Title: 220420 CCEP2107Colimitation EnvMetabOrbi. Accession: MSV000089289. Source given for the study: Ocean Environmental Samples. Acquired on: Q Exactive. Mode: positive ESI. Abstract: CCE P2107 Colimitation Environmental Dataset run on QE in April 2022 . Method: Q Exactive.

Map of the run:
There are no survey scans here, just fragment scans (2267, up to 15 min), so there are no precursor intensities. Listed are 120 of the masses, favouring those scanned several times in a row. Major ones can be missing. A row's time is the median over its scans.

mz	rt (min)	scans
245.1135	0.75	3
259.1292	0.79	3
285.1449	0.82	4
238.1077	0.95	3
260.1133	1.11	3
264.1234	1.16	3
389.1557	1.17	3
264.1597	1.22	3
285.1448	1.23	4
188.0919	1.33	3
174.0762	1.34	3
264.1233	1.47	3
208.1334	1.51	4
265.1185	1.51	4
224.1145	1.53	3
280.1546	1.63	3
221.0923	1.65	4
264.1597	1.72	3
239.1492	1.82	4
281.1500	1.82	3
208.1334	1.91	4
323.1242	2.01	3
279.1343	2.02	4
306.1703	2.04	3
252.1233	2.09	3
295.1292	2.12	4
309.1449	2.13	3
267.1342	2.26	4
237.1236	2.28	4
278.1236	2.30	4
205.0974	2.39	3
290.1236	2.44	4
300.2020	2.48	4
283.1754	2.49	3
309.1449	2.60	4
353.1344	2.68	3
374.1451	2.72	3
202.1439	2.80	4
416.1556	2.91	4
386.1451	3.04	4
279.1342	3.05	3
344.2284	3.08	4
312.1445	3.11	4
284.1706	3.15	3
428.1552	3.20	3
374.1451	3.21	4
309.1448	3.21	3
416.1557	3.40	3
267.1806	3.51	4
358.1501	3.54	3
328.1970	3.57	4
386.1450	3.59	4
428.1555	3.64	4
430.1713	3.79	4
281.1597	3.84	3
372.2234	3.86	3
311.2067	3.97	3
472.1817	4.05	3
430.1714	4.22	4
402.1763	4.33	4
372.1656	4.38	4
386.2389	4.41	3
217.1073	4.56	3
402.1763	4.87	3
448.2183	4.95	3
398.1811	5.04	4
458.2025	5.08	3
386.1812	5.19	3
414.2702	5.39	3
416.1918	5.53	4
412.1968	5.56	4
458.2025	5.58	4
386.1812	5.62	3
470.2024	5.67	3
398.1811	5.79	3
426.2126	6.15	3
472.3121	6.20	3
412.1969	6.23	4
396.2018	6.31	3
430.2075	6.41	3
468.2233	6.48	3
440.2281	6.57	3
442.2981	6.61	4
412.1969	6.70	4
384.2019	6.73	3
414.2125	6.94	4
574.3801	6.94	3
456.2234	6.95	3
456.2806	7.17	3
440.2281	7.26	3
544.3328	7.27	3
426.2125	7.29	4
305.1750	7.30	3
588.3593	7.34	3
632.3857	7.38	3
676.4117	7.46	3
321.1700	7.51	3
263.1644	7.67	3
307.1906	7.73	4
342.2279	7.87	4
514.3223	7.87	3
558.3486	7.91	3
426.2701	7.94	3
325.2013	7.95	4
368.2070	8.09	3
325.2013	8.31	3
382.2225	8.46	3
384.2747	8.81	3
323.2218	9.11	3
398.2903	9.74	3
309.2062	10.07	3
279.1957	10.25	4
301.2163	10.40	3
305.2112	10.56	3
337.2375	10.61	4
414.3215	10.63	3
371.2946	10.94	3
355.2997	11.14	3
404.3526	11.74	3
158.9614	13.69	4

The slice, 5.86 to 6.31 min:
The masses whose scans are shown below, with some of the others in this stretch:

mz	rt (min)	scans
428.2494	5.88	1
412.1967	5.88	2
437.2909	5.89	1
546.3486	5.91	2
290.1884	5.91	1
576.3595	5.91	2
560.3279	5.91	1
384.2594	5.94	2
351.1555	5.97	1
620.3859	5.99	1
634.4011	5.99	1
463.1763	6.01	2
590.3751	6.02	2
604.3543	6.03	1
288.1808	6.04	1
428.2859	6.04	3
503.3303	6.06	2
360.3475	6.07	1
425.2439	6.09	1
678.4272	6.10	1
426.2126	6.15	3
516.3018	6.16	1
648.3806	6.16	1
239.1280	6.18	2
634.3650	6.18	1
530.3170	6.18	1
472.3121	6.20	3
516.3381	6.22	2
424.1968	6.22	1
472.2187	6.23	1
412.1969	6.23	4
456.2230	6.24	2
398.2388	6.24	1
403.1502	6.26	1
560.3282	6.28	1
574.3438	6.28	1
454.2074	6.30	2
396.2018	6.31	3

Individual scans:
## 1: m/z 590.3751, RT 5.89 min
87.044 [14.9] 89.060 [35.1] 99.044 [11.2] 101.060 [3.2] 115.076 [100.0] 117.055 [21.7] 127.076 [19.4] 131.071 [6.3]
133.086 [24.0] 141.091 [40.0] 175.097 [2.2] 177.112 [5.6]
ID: Likely formula C26H52O13 ([M+NH4]+, ion C26H56NO13+).
Peak assignments: 87.044 C4H7O2+ | 89.060 C4H9O2+ | 99.044 C5H7O2+ | 115.076 C6H11O2+ | 117.055 C5H9O3+ | 127.076 C7H11O2+ | 131.071 C6H11O3+ | 133.086 C6H13O3+ | 141.091 C8H13O2+ | 177.112 C8H17O4+

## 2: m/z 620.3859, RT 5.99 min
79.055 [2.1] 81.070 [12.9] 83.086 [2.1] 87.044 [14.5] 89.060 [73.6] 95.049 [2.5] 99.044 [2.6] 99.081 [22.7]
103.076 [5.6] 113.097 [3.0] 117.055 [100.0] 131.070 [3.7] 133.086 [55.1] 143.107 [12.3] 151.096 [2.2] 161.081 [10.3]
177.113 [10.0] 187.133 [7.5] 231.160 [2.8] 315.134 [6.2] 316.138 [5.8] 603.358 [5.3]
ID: Likely formula C27H54O14 ([M+NH4]+, ion C27H58NO14+).
Peak assignments: 81.070 C6H9+ | 87.044 C4H7O2+ | 89.060 C4H9O2+ | 99.081 C6H11O+ | 103.076 C5H11O2+ | 117.055 C5H9O3+ | 133.086 C6H13O3+ | 143.107 C8H15O2+ | 161.081 C7H13O4+ | 177.113 C8H17O4+ | 187.133 C10H19O3+ | 603.358 C27H55O14+ (NH3 lost)

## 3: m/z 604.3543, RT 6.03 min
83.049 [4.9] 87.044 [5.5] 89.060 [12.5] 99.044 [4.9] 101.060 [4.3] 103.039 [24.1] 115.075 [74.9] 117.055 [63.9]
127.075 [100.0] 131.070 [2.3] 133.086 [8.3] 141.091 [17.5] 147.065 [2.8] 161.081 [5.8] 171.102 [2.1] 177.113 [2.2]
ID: Likely formula C26H50O14 ([M+NH4]+, ion C26H54NO14+).
Peak assignments: 83.049 C5H7O+ | 87.044 C4H7O2+ | 89.060 C4H9O2+ | 99.044 C5H7O2+ | 101.060 C5H9O2+ | 103.039 C4H7O3+ | 115.075 C6H11O2+ | 117.055 C5H9O3+ | 127.075 C7H11O2+ | 133.086 C6H13O3+ | 141.091 C8H13O2+ | 161.081 C7H13O4+
Chance of each structure for C26H50O14 [M+NH4]+: C=COCCOCCOCCOCCOCCOCCOCCOCCOCCOCCOCCOCC(=O)O 10% | CC(C)(C)OC(=O)COCCOCCOCCOCCOCCOCCOCCOCCOCCOCC(=O)O 4% | not listed 86%

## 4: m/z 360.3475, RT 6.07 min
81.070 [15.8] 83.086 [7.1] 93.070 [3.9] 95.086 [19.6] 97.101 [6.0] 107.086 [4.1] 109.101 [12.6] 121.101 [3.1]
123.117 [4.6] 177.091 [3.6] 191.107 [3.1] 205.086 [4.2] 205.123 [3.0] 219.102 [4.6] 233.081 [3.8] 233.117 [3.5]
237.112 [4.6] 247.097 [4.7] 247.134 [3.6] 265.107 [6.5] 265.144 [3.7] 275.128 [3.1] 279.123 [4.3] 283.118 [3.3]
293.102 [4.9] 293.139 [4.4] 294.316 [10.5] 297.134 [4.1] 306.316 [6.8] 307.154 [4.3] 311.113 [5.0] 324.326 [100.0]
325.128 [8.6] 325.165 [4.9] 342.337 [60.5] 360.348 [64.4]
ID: Likely formula C21H45NO3 ([M+H]+, ion C21H46NO3+).
Peak assignments: 81.070 C6H9+ | 83.086 C6H11+ | 95.086 C7H11+ | 97.101 C7H13+ | 107.086 C8H11+ | 109.101 C8H13+ | 123.117 C9H15+ | 294.316 C20H40N+ | 306.316 C21H40N+ (3 H2O lost) | 324.326 C21H42NO+ (2 H2O lost) | 342.337 C21H44NO2+ (H2O lost) | 360.348 C21H46NO3+ (precursor)

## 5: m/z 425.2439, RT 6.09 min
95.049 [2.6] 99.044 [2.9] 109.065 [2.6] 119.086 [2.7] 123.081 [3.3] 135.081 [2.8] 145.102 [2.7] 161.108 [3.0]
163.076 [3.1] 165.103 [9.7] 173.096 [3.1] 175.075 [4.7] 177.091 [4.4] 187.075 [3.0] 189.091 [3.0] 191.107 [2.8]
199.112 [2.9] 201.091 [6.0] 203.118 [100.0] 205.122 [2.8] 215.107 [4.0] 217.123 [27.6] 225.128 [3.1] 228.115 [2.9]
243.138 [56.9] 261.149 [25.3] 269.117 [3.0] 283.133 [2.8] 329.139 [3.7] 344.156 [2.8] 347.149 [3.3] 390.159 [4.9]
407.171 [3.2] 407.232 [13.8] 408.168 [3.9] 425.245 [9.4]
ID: Ion formula C25H33N2O4+; adduct and structure open.
Peak assignments: 165.103 C9H13N2O+ | 175.075 C11H11O2+ | 177.091 C11H13O2+ | 201.091 C13H13O2+ | 203.118 C12H15N2O+ | 217.123 C14H17O2+ | 243.138 C16H19O2+ (C9H14N2O2 lost) | 261.149 C16H21O3+ (C9H12N2O lost) | 425.245 C25H33N2O4+ (precursor)

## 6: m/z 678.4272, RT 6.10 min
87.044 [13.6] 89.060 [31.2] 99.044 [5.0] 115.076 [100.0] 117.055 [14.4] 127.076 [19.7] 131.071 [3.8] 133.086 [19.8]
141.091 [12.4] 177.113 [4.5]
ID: Likely formula C30H60O15 ([M+NH4]+, ion C30H64NO15+).
Peak assignments: 87.044 C4H7O2+ | 89.060 C4H9O2+ | 99.044 C5H7O2+ | 115.076 C6H11O2+ | 117.055 C5H9O3+ | 127.076 C7H11O2+ | 133.086 C6H13O3+ | 141.091 C8H13O2+ | 177.113 C8H17O4+
Chance of each structure for C30H60O15 [M+NH4]+: CCCC(=O)OCCOCCOCCOCCOCCOCCOCCOCCOCCOCCOCCOCCOCCO (in silico) 14% | C=COCCOCCOCCOCCOCCOCCOCCOCCOCCOCCOCCOCCOCCOCCO 11% | CC(C)C(=O)OCCOCCOCCOCCOCCOCCOCCOCCOCCOCCOCCOCCOCCO (in silico) 4% | not listed 71%

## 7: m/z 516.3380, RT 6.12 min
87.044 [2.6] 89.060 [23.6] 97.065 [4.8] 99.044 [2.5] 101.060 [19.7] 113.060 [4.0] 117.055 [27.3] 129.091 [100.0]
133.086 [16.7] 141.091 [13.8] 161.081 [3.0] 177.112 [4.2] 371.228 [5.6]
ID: Likely formula C23H46O11 ([M+NH4]+, ion C23H50NO11+).
Peak assignments: 89.060 C4H9O2+ | 97.065 C6H9O+ | 101.060 C5H9O2+ | 113.060 C6H9O2+ | 117.055 C5H9O3+ | 129.091 C7H13O2+ | 133.086 C6H13O3+ | 141.091 C8H13O2+ | 177.112 C8H17O4+ | 371.228 C16H35O9+ (C7H15NO2 lost)

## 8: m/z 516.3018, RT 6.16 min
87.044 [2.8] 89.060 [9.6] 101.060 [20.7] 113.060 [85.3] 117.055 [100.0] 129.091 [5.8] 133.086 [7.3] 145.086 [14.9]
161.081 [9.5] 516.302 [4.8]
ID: Likely formula C22H42O12 ([M+NH4]+, ion C22H46NO12+).
Peak assignments: 89.060 C4H9O2+ | 101.060 C5H9O2+ | 113.060 C6H9O2+ | 117.055 C5H9O3+ | 129.091 C7H13O2+ | 133.086 C6H13O3+ | 145.086 C7H13O3+ | 161.081 C7H13O4+ | 516.302 C22H46NO12+ (precursor)
Chance of each structure for C22H42O12 [M+NH4]+: CCOC(=O)CCOCCOCCOCCOCCOCCOCCOCCOCC(=O)OC 6% | COC(=O)COCCOCCOCCOCCOCCOCCOCCOCCOCC(C)=O (in silico) 5% | COC(=O)CCCOCCOCCOCCOCCOCCOCCOCCOCC(=O)OC (in silico) 3% | not listed 86%

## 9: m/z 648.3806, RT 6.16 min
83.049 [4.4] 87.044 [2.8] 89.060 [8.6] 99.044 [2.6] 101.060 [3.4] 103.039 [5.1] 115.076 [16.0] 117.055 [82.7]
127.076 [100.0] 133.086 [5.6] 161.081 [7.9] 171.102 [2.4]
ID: Likely formula C28H54O15 ([M+NH4]+, ion C28H58NO15+).
Peak assignments: 83.049 C5H7O+ | 89.060 C4H9O2+ | 103.039 C4H7O3+ | 115.076 C6H11O2+ | 117.055 C5H9O3+ | 127.076 C7H11O2+ | 133.086 C6H13O3+ | 161.081 C7H13O4+

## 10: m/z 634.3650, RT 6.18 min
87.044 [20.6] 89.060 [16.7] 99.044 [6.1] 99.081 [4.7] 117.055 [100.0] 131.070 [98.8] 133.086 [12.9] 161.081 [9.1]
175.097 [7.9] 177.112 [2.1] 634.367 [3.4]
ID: Likely formula C27H52O15 ([M+NH4]+, ion C27H56NO15+). Likely class: Carboxylic acids and derivatives.
Peak assignments: 87.044 C4H7O2+ | 89.060 C4H9O2+ | 99.044 C5H7O2+ | 99.081 C6H11O+ | 117.055 C5H9O3+ | 131.070 C6H11O3+ | 133.086 C6H13O3+ | 161.081 C7H13O4+ | 175.097 C8H15O4+ | 634.367 C27H56NO15+ (precursor)
Chance of each structure for C27H52O15 [M+NH4]+: COC(=O)CCOCCOCCOCCOCCOCCOCCOCCOCCOCCOCCOCCC(=O)O 23% | COC(=O)CCOCCOCCOCCOCCOCCOCCOCCOCCOCCOCCOCC(=O)OC 20% | CC(=O)OCCOCCOCCOCCOCCOCCOCCOCCOCCOCCOCCOCCC(=O)O 6% | not listed 51%

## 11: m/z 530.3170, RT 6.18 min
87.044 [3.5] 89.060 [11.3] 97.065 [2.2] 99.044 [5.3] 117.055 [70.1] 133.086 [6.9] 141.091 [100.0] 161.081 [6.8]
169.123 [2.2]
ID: Likely formula C23H44O12 ([M+NH4]+, ion C23H48NO12+). Likely class: Carboxylic acids and derivatives.
Peak assignments: 89.060 C4H9O2+ | 99.044 C5H7O2+ | 117.055 C5H9O3+ | 133.086 C6H13O3+ | 141.091 C8H13O2+ | 161.081 C7H13O4+

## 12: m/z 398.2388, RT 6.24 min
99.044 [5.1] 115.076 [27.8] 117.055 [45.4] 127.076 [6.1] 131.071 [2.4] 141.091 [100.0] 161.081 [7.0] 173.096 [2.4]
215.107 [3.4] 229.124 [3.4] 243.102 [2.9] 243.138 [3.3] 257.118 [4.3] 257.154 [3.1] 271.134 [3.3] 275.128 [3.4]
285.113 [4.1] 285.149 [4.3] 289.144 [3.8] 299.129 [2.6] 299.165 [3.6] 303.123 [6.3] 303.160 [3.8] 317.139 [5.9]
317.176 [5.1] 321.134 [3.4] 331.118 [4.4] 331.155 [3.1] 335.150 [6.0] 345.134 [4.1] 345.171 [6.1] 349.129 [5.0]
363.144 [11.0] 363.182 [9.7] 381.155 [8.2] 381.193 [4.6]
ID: Likely formula C17H32O9 ([M+NH4]+, ion C17H36NO9+).
Peak assignments: 99.044 C5H7O2+ | 115.076 C6H11O2+ | 117.055 C5H9O3+ | 127.076 C7H11O2+ | 141.091 C8H13O2+ | 161.081 C7H13O4+

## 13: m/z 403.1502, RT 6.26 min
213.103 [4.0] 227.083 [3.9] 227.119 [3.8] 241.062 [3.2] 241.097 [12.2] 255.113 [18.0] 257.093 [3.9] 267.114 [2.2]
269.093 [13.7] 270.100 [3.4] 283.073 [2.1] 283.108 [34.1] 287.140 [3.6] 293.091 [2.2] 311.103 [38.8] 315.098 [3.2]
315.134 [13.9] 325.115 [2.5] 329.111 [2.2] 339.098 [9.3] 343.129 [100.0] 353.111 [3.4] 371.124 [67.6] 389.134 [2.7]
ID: Likely formula C20H22N2O7 ([M+H]+, ion C20H23N2O7+).
Peak assignments: 213.103 C13H13N2O+ (C7H10O6 lost) | 241.097 C14H13N2O2+ (C6H10O5 lost) | 255.113 C15H15N2O2+ (C5H8O5 lost) | 269.093 C15H13N2O3+ (C5H10O4 lost) | 283.108 C16H15N2O3+ (C4H8O4 lost) | 311.103 C17H15N2O4+ (C3H8O3 lost) | 315.134 C17H19N2O4+ (C3H4O3 lost) | 339.098 C18H15N2O5+ | 343.129 C18H19N2O5+ (C2H4O2 lost) | 371.124 C19H19N2O6+ (CH4O lost)

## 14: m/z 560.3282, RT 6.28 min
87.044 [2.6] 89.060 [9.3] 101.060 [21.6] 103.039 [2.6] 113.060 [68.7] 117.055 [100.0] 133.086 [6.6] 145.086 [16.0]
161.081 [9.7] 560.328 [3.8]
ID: Likely formula C24H46O13 ([M+NH4]+, ion C24H50NO13+). Likely class: Carboxylic acids and derivatives.
Peak assignments: 89.060 C4H9O2+ | 101.060 C5H9O2+ | 113.060 C6H9O2+ | 117.055 C5H9O3+ | 133.086 C6H13O3+ | 145.086 C7H13O3+ | 161.081 C7H13O4+ | 560.328 C24H50NO13+ (precursor)
Chance of each structure for C24H46O13 [M+NH4]+: CCOC(=O)CCOCCOCCOCCOCCOCCOCCOCCOCCOCC(=O)OC 37% | COC(=O)CCOCCOCCOCCOCCOCCOCCOCCOCCOCCC(=O)OC 13% | CCOC(=O)CCOCCOCCOCCOCCOCCOCCOCCOCCOCCC(=O)O 8% | not listed 42%

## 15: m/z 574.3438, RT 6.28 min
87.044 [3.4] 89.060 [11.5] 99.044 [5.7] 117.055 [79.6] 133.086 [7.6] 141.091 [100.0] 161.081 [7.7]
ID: Likely formula C25H48O13 ([M+NH4]+, ion C25H52NO13+). Likely class: Carboxylic acids and derivatives.
Peak assignments: 89.060 C4H9O2+ | 99.044 C5H7O2+ | 117.055 C5H9O3+ | 133.086 C6H13O3+ | 141.091 C8H13O2+ | 161.081 C7H13O4+
Chance of each structure for C25H48O13 [M+NH4]+: COC(=O)COCCOCCOCCOCCOCCOCCOCCOCCOCC(=O)OC(C)(C)C 11% | not listed 89%

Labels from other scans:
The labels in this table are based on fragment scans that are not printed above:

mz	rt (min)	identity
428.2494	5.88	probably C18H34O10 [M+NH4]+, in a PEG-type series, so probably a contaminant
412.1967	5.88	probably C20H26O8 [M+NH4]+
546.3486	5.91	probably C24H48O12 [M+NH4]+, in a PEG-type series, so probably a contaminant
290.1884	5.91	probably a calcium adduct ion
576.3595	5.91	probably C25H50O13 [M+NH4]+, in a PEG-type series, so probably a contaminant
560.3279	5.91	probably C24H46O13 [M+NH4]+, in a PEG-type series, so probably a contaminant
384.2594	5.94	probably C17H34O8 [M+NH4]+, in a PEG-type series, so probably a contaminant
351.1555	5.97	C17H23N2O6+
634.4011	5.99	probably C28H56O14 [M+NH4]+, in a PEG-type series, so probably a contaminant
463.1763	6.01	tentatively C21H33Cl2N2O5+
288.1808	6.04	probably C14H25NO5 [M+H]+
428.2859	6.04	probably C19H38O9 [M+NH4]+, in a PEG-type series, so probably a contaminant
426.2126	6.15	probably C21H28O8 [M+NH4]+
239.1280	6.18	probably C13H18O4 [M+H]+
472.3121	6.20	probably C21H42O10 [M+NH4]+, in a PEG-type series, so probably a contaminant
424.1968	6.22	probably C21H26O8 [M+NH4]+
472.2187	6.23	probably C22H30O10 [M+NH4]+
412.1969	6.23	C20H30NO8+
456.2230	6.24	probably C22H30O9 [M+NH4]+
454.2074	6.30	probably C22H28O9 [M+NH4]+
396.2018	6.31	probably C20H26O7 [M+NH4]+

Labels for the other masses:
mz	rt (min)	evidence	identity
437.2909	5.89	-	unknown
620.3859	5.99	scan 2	probably C27H54O14 [M+NH4]+, in a PEG-type series, so probably a contaminant
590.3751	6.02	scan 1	probably C26H52O13 [M+NH4]+, in a PEG-type series, so probably a contaminant
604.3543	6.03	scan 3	probably C26H50O14 [M+NH4]+, in a PEG-type series, so probably a contaminant
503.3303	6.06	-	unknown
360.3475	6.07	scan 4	probably C21H45NO3 [M+H]+
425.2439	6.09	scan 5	C25H33N2O4+
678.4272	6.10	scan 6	probably C30H60O15 [M+NH4]+, in a PEG-type series, so probably a contaminant
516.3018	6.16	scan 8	probably C22H42O12 [M+NH4]+, in a PEG-type series, so probably a contaminant
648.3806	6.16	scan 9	probably C28H54O15 [M+NH4]+, in a PEG-type series, so probably a contaminant
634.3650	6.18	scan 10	probably C27H52O15 [M+NH4]+
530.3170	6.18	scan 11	probably C23H44O12 [M+NH4]+, in a PEG-type series, so probably a contaminant
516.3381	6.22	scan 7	probably C23H46O11 [M+NH4]+, in a PEG-type series, so probably a contaminant
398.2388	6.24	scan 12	probably C17H32O9 [M+NH4]+, in a PEG-type series, so probably a contaminant
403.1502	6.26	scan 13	probably C20H22N2O7 [M+H]+
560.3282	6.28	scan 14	probably C24H46O13 [M+NH4]+, in a PEG-type series, so probably a contaminant
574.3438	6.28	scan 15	probably C25H48O13 [M+NH4]+, in a PEG-type series, so probably a contaminant